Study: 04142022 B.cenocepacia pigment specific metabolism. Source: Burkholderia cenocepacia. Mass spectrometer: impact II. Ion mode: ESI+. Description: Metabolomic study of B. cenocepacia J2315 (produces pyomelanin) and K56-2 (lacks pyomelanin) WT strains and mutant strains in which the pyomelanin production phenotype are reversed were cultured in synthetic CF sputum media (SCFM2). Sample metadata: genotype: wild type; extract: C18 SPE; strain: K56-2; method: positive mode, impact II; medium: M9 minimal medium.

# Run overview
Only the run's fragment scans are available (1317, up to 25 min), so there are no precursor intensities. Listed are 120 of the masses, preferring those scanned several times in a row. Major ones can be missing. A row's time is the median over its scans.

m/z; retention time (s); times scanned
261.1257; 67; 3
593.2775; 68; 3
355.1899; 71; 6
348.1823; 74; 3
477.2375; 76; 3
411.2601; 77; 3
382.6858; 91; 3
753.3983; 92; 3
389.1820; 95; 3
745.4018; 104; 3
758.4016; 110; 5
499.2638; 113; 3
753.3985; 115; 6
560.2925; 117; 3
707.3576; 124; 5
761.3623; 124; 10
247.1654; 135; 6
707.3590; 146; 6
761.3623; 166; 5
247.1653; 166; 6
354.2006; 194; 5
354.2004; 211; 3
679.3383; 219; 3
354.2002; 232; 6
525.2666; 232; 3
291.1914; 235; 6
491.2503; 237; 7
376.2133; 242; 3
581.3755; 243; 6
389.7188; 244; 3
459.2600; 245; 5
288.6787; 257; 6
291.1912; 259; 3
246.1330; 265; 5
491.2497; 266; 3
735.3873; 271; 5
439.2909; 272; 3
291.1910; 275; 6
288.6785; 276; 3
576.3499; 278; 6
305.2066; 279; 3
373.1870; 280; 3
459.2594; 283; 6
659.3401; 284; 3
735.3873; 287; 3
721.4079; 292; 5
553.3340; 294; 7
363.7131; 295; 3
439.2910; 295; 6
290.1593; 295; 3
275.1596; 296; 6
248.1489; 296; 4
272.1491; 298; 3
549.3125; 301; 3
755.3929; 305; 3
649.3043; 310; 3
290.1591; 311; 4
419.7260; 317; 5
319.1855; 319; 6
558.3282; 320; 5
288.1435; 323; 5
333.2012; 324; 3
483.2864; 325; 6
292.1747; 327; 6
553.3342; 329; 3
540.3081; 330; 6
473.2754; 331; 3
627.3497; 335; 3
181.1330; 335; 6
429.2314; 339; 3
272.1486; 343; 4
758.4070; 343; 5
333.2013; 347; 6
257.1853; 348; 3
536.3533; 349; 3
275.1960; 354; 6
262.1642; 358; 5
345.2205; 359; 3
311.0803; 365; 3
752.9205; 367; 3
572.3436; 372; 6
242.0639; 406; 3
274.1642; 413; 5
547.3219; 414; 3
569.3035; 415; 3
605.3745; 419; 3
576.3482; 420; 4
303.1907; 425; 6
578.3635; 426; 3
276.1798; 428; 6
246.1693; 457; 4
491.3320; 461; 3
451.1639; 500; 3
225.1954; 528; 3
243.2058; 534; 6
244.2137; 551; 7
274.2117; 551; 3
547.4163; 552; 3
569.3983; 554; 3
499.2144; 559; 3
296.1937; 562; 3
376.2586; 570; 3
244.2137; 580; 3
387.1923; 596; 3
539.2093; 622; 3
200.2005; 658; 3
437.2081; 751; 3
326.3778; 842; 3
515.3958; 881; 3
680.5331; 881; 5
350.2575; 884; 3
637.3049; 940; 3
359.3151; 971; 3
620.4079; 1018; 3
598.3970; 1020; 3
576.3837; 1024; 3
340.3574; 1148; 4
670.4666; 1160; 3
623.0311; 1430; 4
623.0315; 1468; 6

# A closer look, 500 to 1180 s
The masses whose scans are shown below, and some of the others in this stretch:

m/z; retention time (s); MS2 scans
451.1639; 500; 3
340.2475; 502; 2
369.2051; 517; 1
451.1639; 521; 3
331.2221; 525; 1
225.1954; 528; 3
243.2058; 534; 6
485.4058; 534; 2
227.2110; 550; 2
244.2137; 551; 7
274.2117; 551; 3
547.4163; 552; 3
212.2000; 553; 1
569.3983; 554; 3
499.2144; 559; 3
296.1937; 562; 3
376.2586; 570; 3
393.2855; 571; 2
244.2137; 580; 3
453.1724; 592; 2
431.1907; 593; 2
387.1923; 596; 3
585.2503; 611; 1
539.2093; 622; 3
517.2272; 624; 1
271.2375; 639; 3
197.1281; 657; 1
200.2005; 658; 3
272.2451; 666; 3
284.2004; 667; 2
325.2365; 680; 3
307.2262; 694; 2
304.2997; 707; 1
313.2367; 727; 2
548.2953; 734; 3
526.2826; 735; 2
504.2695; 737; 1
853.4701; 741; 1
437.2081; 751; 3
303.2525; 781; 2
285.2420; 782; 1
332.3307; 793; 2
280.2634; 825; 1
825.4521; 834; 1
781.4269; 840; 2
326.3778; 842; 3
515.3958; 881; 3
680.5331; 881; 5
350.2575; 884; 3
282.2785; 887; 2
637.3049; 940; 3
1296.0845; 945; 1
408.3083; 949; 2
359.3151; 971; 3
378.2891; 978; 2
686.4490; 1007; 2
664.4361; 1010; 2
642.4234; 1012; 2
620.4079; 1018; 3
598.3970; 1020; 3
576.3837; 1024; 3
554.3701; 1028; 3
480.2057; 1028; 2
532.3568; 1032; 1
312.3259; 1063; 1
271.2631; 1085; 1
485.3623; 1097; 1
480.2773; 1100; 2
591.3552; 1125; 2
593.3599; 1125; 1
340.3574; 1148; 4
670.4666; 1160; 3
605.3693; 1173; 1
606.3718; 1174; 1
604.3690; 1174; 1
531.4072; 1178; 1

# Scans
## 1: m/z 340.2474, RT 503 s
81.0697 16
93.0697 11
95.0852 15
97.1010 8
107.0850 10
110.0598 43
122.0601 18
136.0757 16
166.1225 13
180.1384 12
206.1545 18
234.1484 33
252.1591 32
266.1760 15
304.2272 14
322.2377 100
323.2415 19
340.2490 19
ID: Likely formula C19H33NO4 ([M+H]+, ion C19H34NO4+).
Possible structures for C19H33NO4 [M+H]+ (probability): CCCCCC(O)C=CC1CCC(=O)N1CCCCCCC(=O)O 0.13; CCCCCON=CC1C2CCC(O2)C1CCCCCCC(=O)O 0.06; other 0.81
Annotated peaks: 81.0697 = C6H9+; 93.0697 = C7H9+; 95.0852 = C7H11+; 97.1010 = C7H13+; 107.0850 = C8H11+; 110.0598 = C6H8NO+; 122.0601 = C7H8NO+; 136.0757 = C8H10NO+; 166.1225 = C10H16NO+; 180.1384 = C11H18NO+; 206.1545 = C13H20NO+; 252.1591 = C14H22NO3+; 266.1760 = C15H24NO3+; 304.2272 = C19H30NO2+; 322.2377 = C19H32NO3+; 340.2490 = precursor

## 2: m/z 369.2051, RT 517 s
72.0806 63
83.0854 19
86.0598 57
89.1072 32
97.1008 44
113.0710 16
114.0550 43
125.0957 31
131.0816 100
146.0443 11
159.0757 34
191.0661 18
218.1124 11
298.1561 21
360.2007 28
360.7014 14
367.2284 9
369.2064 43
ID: Fragments with one fitting formula: 159.0757 C6H11N2O3+, 114.0550 C5H8NO2+, 113.0710 C5H9N2O+, 97.1008 C7H13+, 89.1072 C4H13N2+, 86.0598 C4H8NO+, 83.0854 C6H11+, 72.0806 C4H10N+.

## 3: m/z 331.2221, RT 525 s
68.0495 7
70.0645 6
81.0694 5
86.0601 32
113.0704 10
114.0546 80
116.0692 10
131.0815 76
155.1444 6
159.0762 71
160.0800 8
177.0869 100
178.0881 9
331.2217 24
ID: Likely formula C16H30N2O5 ([M+H]+, ion C16H31N2O5+). Likely class: Carboxylic acids and derivatives.
Annotated peaks: 68.0495 = C4H6N+; 70.0645 = C4H8N+; 81.0694 = C6H9+; 86.0601 = C4H8NO+; 113.0704 = C5H9N2O+; 114.0546 = C5H8NO2+; 159.0762 = C6H11N2O3+; 177.0869 = C6H13N2O4+; 331.2217 = precursor

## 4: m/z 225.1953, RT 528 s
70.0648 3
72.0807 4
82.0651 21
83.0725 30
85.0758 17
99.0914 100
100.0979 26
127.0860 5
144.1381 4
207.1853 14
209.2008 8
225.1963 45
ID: Ion formula C13H25N2O+; adduct and structure open.
Annotated peaks: 72.0807 = C4H10N+; 82.0651 = C5H8N+; 85.0758 = C4H9N2+; 99.0914 = C5H11N2+; 127.0860 = C6H11N2O+; 144.1381 = C8H18NO+; 207.1853 = C13H23N2+; 225.1963 = precursor

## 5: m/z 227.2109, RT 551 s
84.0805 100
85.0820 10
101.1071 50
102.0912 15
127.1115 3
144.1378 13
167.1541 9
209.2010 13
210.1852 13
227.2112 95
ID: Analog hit: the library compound | CCCCCCCC(=O)NCCCCCN | [M+H]+ | delta -2.0157 | -H2. Formula C13H26N2O, [M+H]+. Suggests two fewer hydrogens (one more ring or double bond). The link is tentative.
Annotated peaks: 84.0805 = C5H10N+; 101.1071 = C5H13N2+; 127.1115 = C8H15O+; 144.1378 = C8H18NO+; 210.1852 = C13H24NO+; 227.2112 = precursor

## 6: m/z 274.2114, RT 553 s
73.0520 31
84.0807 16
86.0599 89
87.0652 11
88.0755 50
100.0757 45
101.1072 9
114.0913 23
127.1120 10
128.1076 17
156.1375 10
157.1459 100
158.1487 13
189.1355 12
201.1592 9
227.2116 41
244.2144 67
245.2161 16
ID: Fragin, C13H27N3O3, [M+H]+, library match (level 2). SMILES CCCCCCCC(=O)NCC(C(C)C)[N+]([O-])=NO.
Annotated peaks: 84.0807 = C5H10N+; 86.0599 = C4H8NO+; 88.0755 = C4H10NO+; 100.0757 = C5H10NO+; 101.1072 = C5H13N2+; 114.0913 = C6H12NO+; 127.1120 = C8H15O+; 128.1076 = C7H14NO+; 156.1375 = C9H18NO+; 201.1592 = C10H21N2O2+

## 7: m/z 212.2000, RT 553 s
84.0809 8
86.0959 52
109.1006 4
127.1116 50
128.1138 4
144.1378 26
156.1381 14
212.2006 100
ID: Likely formula C13H25NO ([M+H]+, ion C13H26NO+).
Possible structures for C13H25NO [M+H]+ (probability): C=CCCCNC(=O)CCCCCCC (in silico) 0.12; 1-(2-methylpyrrolidin-1-yl)octan-1-one, CCCCCCCC(=O)N1CCCC1C 0.04; other 0.84
Annotated peaks: 84.0809 = C5H10N+; 86.0959 = C5H12N+; 109.1006 = C8H13+; 127.1116 = C8H15O+; 144.1378 = C8H18NO+; 156.1381 = C9H18NO+; 212.2006 = precursor

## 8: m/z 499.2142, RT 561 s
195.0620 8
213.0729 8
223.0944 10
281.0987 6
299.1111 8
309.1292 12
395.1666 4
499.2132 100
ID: Likely formula C22H36O11 ([M+Na]+, ion C22H36NaO11+). Likely class: Carboxylic acids and derivatives.
Possible structures for C22H36O11 [M+Na]+ (probability): CCOC(=O)CC(C)OC(=O)CC(C)OC(=O)CC(C)OC(=O)CC(C)OC(=O)CC(C)O (in silico) 0.20; other 0.80
Annotated peaks: 195.0620 = C8H12NaO4+; 213.0729 = C8H14NaO5+; 223.0944 = C10H16NaO4+; 281.0987 = C12H18NaO6+; 299.1111 = C12H20NaO7+; 395.1666 = C18H28NaO8+; 499.2132 = precursor

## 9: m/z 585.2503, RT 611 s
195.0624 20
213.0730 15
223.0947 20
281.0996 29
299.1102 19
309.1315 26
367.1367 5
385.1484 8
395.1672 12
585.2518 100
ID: Likely formula C26H42O13 ([M+Na]+, ion C26H42NaO13+). Likely class: Carboxylic acids and derivatives.
Possible structures for C26H42O13 [M+Na]+ (probability): CCOC(=O)CC(C)OC(=O)CC(C)OC(=O)CC(C)OC(=O)CC(C)OC(=O)CC(C)OC(=O)CC(C)O (in silico) 0.15; other 0.85
Annotated peaks: 195.0624 = C8H12NaO4+; 213.0730 = C8H14NaO5+; 223.0947 = C10H16NaO4+; 281.0996 = C12H18NaO6+; 299.1102 = C12H20NaO7+; 309.1315 = C14H22NaO6+; 367.1367 = C16H24NaO8+; 385.1484 = C18H25O9+; 395.1672 = C18H28NaO8+; 585.2518 = precursor

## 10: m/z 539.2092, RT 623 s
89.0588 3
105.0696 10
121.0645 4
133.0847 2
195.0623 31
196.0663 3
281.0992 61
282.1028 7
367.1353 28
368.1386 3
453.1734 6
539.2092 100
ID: Ion formula C24H36NaO12+; adduct and structure open.
Annotated peaks: 89.0588 = C4H9O2+; 105.0696 = C8H9+; 121.0645 = C8H9O+; 195.0623 = C8H12NaO4+; 281.0992 = C12H18NaO6+; 367.1353 = C16H24NaO8+; 453.1734 = C20H30NaO10+; 539.2092 = precursor

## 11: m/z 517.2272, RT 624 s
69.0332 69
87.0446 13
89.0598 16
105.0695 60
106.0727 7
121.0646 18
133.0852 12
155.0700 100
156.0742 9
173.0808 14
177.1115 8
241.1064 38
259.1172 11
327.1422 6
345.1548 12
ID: Ion formula C24H37O12+; adduct and structure open.
Annotated peaks: 69.0332 = C4H5O+; 87.0446 = C4H7O2+; 89.0598 = C4H9O2+; 105.0695 = C8H9+; 121.0646 = C8H9O+; 133.0852 = C6H13O3+; 155.0700 = C8H11O3+; 173.0808 = C8H13O4+; 177.1115 = C8H17O4+; 241.1064 = C12H17O5+; 259.1172 = C12H19O6+; 345.1548 = C16H25O8+

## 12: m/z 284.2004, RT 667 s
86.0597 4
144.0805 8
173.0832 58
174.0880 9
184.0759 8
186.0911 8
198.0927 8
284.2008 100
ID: Tentatively 3-methyl-2-[(E)-non-2-enyl]-1H-quinolin-4-one, CCCCCCC=CCc1[nH]c2ccccc2c(=O)c1C (C19H25NO, [M+H]+). Likely class: Quinolines and derivatives.
Possible structures for C19H25NO [M+H]+ (probability): 3-methyl-2-[(E)-non-2-enyl]-1H-quinolin-4-one, CCCCCCC=CCc1[nH]c2ccccc2c(=O)c1C 0.61; 2-methyl-3-[(Z)-non-2-enyl]-1H-quinolin-4-one, CCCCCCC=CCc1c(C)[nH]c2ccccc2c1=O 0.06; other 0.33
Annotated peaks: 86.0597 = C4H8NO+; 144.0805 = C10H10N+; 173.0832 = C11H11NO+•; 184.0759 = C12H10NO+; 186.0911 = C12H12NO+; 284.2008 = precursor

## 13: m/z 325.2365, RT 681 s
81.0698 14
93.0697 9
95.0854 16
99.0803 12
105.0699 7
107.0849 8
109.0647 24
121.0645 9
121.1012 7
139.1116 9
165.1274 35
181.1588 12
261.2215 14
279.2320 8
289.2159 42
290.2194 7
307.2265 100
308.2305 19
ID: Likely formula C19H32O4 ([M+H]+, ion C19H33O4+).
Annotated peaks: 81.0698 = C6H9+; 93.0697 = C7H9+; 95.0854 = C7H11+; 99.0803 = C6H11O+; 105.0699 = C8H9+; 107.0849 = C8H11+; 109.0647 = C7H9O+; 121.0645 = C8H9O+; 121.1012 = C9H13+; 139.1116 = C9H15O+; 165.1274 = C11H17O+; 181.1588 = C12H21O+; 261.2215 = C18H29O+; 279.2320 = C18H31O2+; 289.2159 = C19H29O2+; 307.2265 = C19H31O3+

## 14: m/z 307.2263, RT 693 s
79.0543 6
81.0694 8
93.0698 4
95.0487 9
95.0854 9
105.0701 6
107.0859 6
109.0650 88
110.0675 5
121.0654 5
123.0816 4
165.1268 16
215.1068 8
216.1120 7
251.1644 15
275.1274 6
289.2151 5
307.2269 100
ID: Ion formula C19H31O3+; adduct and structure open.
Annotated peaks: 79.0543 = C6H7+; 81.0694 = C6H9+; 93.0698 = C7H9+; 95.0487 = C6H7O+; 95.0854 = C7H11+; 105.0701 = C8H9+; 107.0859 = C8H11+; 109.0650 = C7H9O+; 121.0654 = C8H9O+; 165.1268 = C11H17O+; 251.1644 = C15H23O3+; 289.2151 = C19H29O2+; 307.2269 = precursor

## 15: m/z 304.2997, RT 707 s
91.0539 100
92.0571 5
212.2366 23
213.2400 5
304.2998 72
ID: Benzododecinium, CCCCCCCCCCCC[N+](C)(C)Cc1ccccc1 or a close isomer (C21H38N, [M]+). Likely class: Benzene and substituted derivatives.
Annotated peaks: 91.0539 = C7H7+; 212.2366 = C14H30N+; 304.2998 = precursor

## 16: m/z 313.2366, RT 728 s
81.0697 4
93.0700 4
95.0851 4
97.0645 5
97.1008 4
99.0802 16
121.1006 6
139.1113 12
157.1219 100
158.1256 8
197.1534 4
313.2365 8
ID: Ion formula C18H33O4+; adduct and structure open.
Annotated peaks: 81.0697 = C6H9+; 95.0851 = C7H11+; 97.0645 = C6H9O+; 99.0802 = C6H11O+; 121.1006 = C9H13+; 139.1113 = C9H15O+; 157.1219 = C9H17O2+; 313.2365 = precursor

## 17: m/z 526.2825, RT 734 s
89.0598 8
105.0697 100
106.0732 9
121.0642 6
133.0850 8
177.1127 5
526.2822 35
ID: Fragments with one fitting formula: 105.0697 C8H9+, 89.0598 C4H9O2+.

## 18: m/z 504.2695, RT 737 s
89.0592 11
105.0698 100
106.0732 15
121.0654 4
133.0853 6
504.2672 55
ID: Fragments with one fitting formula: 105.0698 C8H9+, 89.0592 C4H9O2+. Ranked ion formulas (unconfirmed): C26H38N3O7+, score 0.37.

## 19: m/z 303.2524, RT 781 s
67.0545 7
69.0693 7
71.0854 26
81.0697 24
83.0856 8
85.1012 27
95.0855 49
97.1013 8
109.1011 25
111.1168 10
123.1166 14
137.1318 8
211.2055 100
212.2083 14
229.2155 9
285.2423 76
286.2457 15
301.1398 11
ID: [M+H]+ of MG 14:0, C17H34O4; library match, given at the level the spectrum supports. Branching and the place of the chain on the backbone are not determined.
Annotated peaks: 67.0545 = C5H7+; 69.0693 = C5H9+; 71.0854 = C5H11+; 81.0697 = C6H9+; 83.0856 = C6H11+; 85.1012 = C6H13+; 95.0855 = C7H11+; 97.1013 = C7H13+; 109.1011 = C8H13+; 111.1168 = C8H15+; 123.1166 = C9H15+; 137.1318 = C10H17+; 211.2055 = C14H27O+; 229.2155 = C14H29O2+; 285.2423 = C17H33O3+

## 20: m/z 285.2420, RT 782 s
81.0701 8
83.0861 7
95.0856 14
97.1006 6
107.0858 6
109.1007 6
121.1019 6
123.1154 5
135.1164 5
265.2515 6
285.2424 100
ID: Comes out with scan 19, and together they fit one molecule, C17H34O4, as [M+H]+ there and [M+H-H2O]+ here. That would make the ion C17H33O3+.
Annotated peaks: 81.0701 = C6H9+; 83.0861 = C6H11+; 95.0856 = C7H11+; 97.1006 = C7H13+; 107.0858 = C8H11+; 109.1007 = C8H13+; 121.1019 = C9H13+; 135.1164 = C10H15+; 285.2424 = precursor

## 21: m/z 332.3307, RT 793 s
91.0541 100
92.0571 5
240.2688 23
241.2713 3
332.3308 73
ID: Benzyl-dimethyl-tetradecylammonium, CCCCCCCCCCCCCC[N+](C)(C)Cc1ccccc1 or a close isomer (C23H42N, [M]+). Likely class: Benzene and substituted derivatives.
Annotated peaks: 91.0541 = C7H7+; 240.2688 = C16H34N+; 332.3308 = precursor

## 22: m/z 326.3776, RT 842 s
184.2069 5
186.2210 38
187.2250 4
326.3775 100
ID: Didecyl-dimethylammonium, CCCCCCCCCC[N+](C)(C)CCCCCCCCCC or a close isomer (C22H48N, [M]+). Likely class: Organonitrogen compounds.
Annotated peaks: 184.2069 = C12H26N+; 186.2210 = C12H28N+; 326.3775 = precursor

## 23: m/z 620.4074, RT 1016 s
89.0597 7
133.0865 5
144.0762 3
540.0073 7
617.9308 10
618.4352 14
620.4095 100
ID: Fragments with one fitting formula: 144.0762 C5H10N3O2+, 133.0865 C6H13O3+, 89.0597 C4H9O2+. Possible markers: 133.0865 (polyethylene glycol unit), 89.0597 (polyethylene glycol unit).

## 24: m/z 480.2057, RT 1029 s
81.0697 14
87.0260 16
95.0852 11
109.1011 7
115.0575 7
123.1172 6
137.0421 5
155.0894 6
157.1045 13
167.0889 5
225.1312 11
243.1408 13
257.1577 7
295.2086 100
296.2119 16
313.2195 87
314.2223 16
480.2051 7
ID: Fragments with one fitting formula: 123.1172 C9H15+, 109.1011 C8H13+, 95.0852 C7H11+, 81.0697 C6H9+.

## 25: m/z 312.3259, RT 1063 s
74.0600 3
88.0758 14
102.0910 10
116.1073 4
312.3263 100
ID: Likely formula C20H41NO ([M+H]+, ion C20H42NO+). Likely class: Fatty Acyls.
Possible structures for C20H41NO [M+H]+ (probability): Icosanamide, CCCCCCCCCCCCCCCCCCCC(N)=O 0.50; 3,7,11,15-tetramethylhexadecanamide, CC(C)CCCC(C)CCCC(C)CCCC(C)CC(N)=O 0.04; other 0.46
Annotated peaks: 74.0600 = C3H8NO+; 88.0758 = C4H10NO+; 102.0910 = C5H12NO+; 116.1073 = C6H14NO+; 312.3263 = precursor

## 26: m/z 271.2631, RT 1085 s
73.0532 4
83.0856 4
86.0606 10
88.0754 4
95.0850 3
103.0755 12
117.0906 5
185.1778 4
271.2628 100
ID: [M+H]+ of C17H34O2; a weak lead is Methyl hexadecanoate, CCCCCCCCCCCCCCCC(=O)OC or something close to it. Likely class: Fatty Acyls.
Annotated peaks: 83.0856 = C6H11+; 95.0850 = C7H11+; 103.0755 = C5H11O2+; 117.0906 = C6H13O2+; 271.2628 = precursor

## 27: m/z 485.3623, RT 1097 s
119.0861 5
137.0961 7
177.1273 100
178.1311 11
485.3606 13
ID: Ranked ion formulas (unconfirmed): C31H49O4+, score 0.88. If right, neutral C31H48O4, [M+H]+. If C31H49O4+: assigned product ions: 177.1273 C12H17O+, 137.0961 C9H13O+, 119.0861 C9H11+.

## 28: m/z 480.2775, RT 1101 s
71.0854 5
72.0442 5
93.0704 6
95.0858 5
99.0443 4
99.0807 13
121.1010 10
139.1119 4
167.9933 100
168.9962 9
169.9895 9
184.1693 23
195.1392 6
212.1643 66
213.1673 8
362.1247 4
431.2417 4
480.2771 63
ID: Fragments with one fitting formula: 121.1010 C9H13+, 99.0807 C6H11O+, 95.0858 C7H11+, 93.0704 C7H9+, 72.0442 C3H6NO+, 71.0854 C5H11+.

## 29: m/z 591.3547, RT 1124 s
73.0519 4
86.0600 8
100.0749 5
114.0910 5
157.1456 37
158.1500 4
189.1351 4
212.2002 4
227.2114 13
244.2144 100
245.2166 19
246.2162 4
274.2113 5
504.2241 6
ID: Fragments with one fitting formula: 114.0910 C6H12NO+, 86.0600 C4H8NO+.

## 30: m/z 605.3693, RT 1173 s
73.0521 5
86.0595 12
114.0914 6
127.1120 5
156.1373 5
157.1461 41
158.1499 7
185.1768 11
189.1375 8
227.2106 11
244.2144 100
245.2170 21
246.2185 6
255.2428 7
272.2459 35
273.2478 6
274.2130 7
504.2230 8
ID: Fragments with one fitting formula: 114.0914 C6H12NO+, 86.0595 C4H8NO+.

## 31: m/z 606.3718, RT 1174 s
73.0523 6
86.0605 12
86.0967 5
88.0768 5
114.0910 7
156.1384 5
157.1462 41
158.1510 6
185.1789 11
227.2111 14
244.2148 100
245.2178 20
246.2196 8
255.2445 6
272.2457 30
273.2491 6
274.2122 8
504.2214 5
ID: Fragments with one fitting formula: 114.0910 C6H12NO+, 86.0605 C4H8NO+.

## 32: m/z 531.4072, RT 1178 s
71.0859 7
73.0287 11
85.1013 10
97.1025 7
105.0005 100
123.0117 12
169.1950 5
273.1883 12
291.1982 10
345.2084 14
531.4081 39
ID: Likely formula C30H58O5S ([M+H]+, ion C30H59O5S+). Likely class: Carboxylic acids and derivatives.
Possible structures for C30H58O5S [M+H]+ (probability): Didodecyl 3,3'-sulphinylbispropionate, CCCCCCCCCCCCOC(=O)CC[S+]([O-])CCC(=O)OCCCCCCCCCCCC 0.44; CCCCCCCCCCCCOC(=O)CCSCCC(=O)OCCCCCCC(O)CCCCC 0.04; CCCCCCCCCCCCOC(=O)CCSCC(O)C(=O)OCCCCCCCCCCCC 0.03; CCCCCCCCCCCCOC(=O)CCSCCC(=O)OCCCCCCCCCCCCO (in silico) 0.03; other 0.46
Annotated peaks: 71.0859 = C5H11+; 73.0287 = C3H5O2+; 85.1013 = C6H13+; 105.0005 = C3H5O2S+; 123.0117 = C3H7O3S+; 169.1950 = C12H25+; 273.1883 = C15H29O2S+; 291.1982 = C15H31O3S+; 345.2084 = C18H33O4S+; 531.4081 = precursor

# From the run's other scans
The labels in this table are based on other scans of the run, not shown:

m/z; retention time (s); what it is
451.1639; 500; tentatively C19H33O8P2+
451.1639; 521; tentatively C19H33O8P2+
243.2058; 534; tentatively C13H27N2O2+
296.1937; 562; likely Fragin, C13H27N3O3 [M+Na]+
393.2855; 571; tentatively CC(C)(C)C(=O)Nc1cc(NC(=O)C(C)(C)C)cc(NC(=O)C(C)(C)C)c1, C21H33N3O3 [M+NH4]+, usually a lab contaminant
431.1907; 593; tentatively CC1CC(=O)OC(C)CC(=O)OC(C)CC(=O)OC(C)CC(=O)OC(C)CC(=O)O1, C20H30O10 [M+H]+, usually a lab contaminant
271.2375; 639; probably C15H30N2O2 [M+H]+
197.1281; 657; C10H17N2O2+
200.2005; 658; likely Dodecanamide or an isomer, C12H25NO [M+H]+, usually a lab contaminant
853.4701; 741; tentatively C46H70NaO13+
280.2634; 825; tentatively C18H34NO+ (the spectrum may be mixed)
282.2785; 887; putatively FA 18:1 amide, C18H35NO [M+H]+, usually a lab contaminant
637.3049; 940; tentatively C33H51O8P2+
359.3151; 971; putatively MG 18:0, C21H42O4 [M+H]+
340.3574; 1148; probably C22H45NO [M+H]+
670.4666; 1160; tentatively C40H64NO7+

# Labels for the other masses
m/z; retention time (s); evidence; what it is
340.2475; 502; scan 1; probably C19H33NO4 [M+H]+
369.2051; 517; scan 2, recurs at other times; not assigned (perhaps background, or a peak's tail)
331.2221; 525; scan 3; probably C16H30N2O5 [M+H]+
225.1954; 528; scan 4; C13H25N2O+
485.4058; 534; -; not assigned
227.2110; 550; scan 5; probably C13H26N2O [M+H]+
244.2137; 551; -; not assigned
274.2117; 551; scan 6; putatively Fragin, C13H27N3O3 [M+H]+
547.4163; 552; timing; probably [2M+H]+ of the molecule that gives 274.2117 (putatively Fragin)
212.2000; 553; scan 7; probably C13H25NO [M+H]+
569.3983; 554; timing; probably [2M+Na]+ of the molecule that gives 274.2117 (putatively Fragin)
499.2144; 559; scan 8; probably C22H36O11 [M+Na]+
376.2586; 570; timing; probably [M+H]+ of the molecule that gives 393.2855 (C21H33N3O3), usually a lab contaminant
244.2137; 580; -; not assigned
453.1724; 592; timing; probably [M+Na]+ of the molecule that gives 431.1907 (C20H30O10), usually a lab contaminant
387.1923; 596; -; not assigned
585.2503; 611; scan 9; probably C26H42O13 [M+Na]+
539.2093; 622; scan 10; C24H36NaO12+
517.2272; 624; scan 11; C24H37O12+
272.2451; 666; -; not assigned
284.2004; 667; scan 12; tentatively 3-methyl-2-[(E)-non-2-enyl]-1H-quinolin-4-one, C19H25NO [M+H]+
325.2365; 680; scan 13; probably C19H32O4 [M+H]+
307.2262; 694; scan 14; C19H31O3+
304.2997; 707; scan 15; Benzododecinium or an isomer, C21H38N [M]+, usually a lab contaminant
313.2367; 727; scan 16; C18H33O4+
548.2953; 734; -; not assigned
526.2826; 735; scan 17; not assigned
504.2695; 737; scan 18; not assigned
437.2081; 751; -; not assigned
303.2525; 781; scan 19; putatively MG 14:0, C17H34O4 [M+H]+
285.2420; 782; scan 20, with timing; probably [M+H-H2O]+ of the molecule that gives 303.2525 (putatively MG 14:0)
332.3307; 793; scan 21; Benzyl-dimethyl-tetradecylammonium or an isomer, C23H42N [M]+, usually a lab contaminant
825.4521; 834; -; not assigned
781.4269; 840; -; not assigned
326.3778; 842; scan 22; Didecyl-dimethylammonium or an isomer, C22H48N [M]+, usually a lab contaminant
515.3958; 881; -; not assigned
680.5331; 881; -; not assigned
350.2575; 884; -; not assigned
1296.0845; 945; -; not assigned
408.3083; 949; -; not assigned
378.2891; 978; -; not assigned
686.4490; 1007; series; likely an ethoxylated polymer, in a series 44.026 Da apart in neutral mass
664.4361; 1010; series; likely an ethoxylated polymer, in a series 44.026 Da apart in neutral mass
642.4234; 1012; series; likely an ethoxylated polymer, in a series 44.026 Da apart in neutral mass
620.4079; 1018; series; likely an ethoxylated polymer, in a series 44.026 Da apart in neutral mass
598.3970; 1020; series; likely an ethoxylated polymer, in a series 44.026 Da apart in neutral mass
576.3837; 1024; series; likely an ethoxylated polymer, in a series 44.026 Da apart in neutral mass
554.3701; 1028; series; likely an ethoxylated polymer, in a series 44.026 Da apart in neutral mass
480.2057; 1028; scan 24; not assigned
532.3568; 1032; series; likely an ethoxylated polymer, in a series 44.026 Da apart in neutral mass
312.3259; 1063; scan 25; probably C20H41NO [M+H]+
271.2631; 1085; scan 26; tentatively Methyl hexadecanoate or an isomer, C17H34O2 [M+H]+
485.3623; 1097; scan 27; not assigned
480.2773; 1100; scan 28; not assigned
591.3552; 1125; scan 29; not assigned
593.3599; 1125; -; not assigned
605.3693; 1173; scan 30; not assigned
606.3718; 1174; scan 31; not assigned
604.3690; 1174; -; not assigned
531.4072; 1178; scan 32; probably C30H58O5S [M+H]+

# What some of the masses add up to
- At 551 s, 3 masses probably come from one molecule, putatively Fragin (C13H27N3O3): 274.2117 [M+H]+, 547.4163 [2M+H]+ and 569.3983 [2M+Na]+.
- At 571 s, 2 masses probably come from one molecule, tentatively CC(C)(C)C(=O)Nc1cc(NC(=O)C(C)(C)C)cc(NC(=O)C(C)(C)C)c1 (C21H33N3O3), usually a lab contaminant: 393.2855 [M+NH4]+ and 376.2586 [M+H]+.
- At 593 s, 2 masses probably come from one molecule, tentatively CC1CC(=O)OC(C)CC(=O)OC(C)CC(=O)OC(C)CC(=O)OC(C)CC(=O)O1 (C20H30O10), usually a lab contaminant: 431.1907 [M+H]+ and 453.1724 [M+Na]+.
- At 781 s, 2 masses probably come from one molecule, putatively MG 14:0 (C17H34O4): 303.2525 [M+H]+ and 285.2420 [M+H-H2O]+.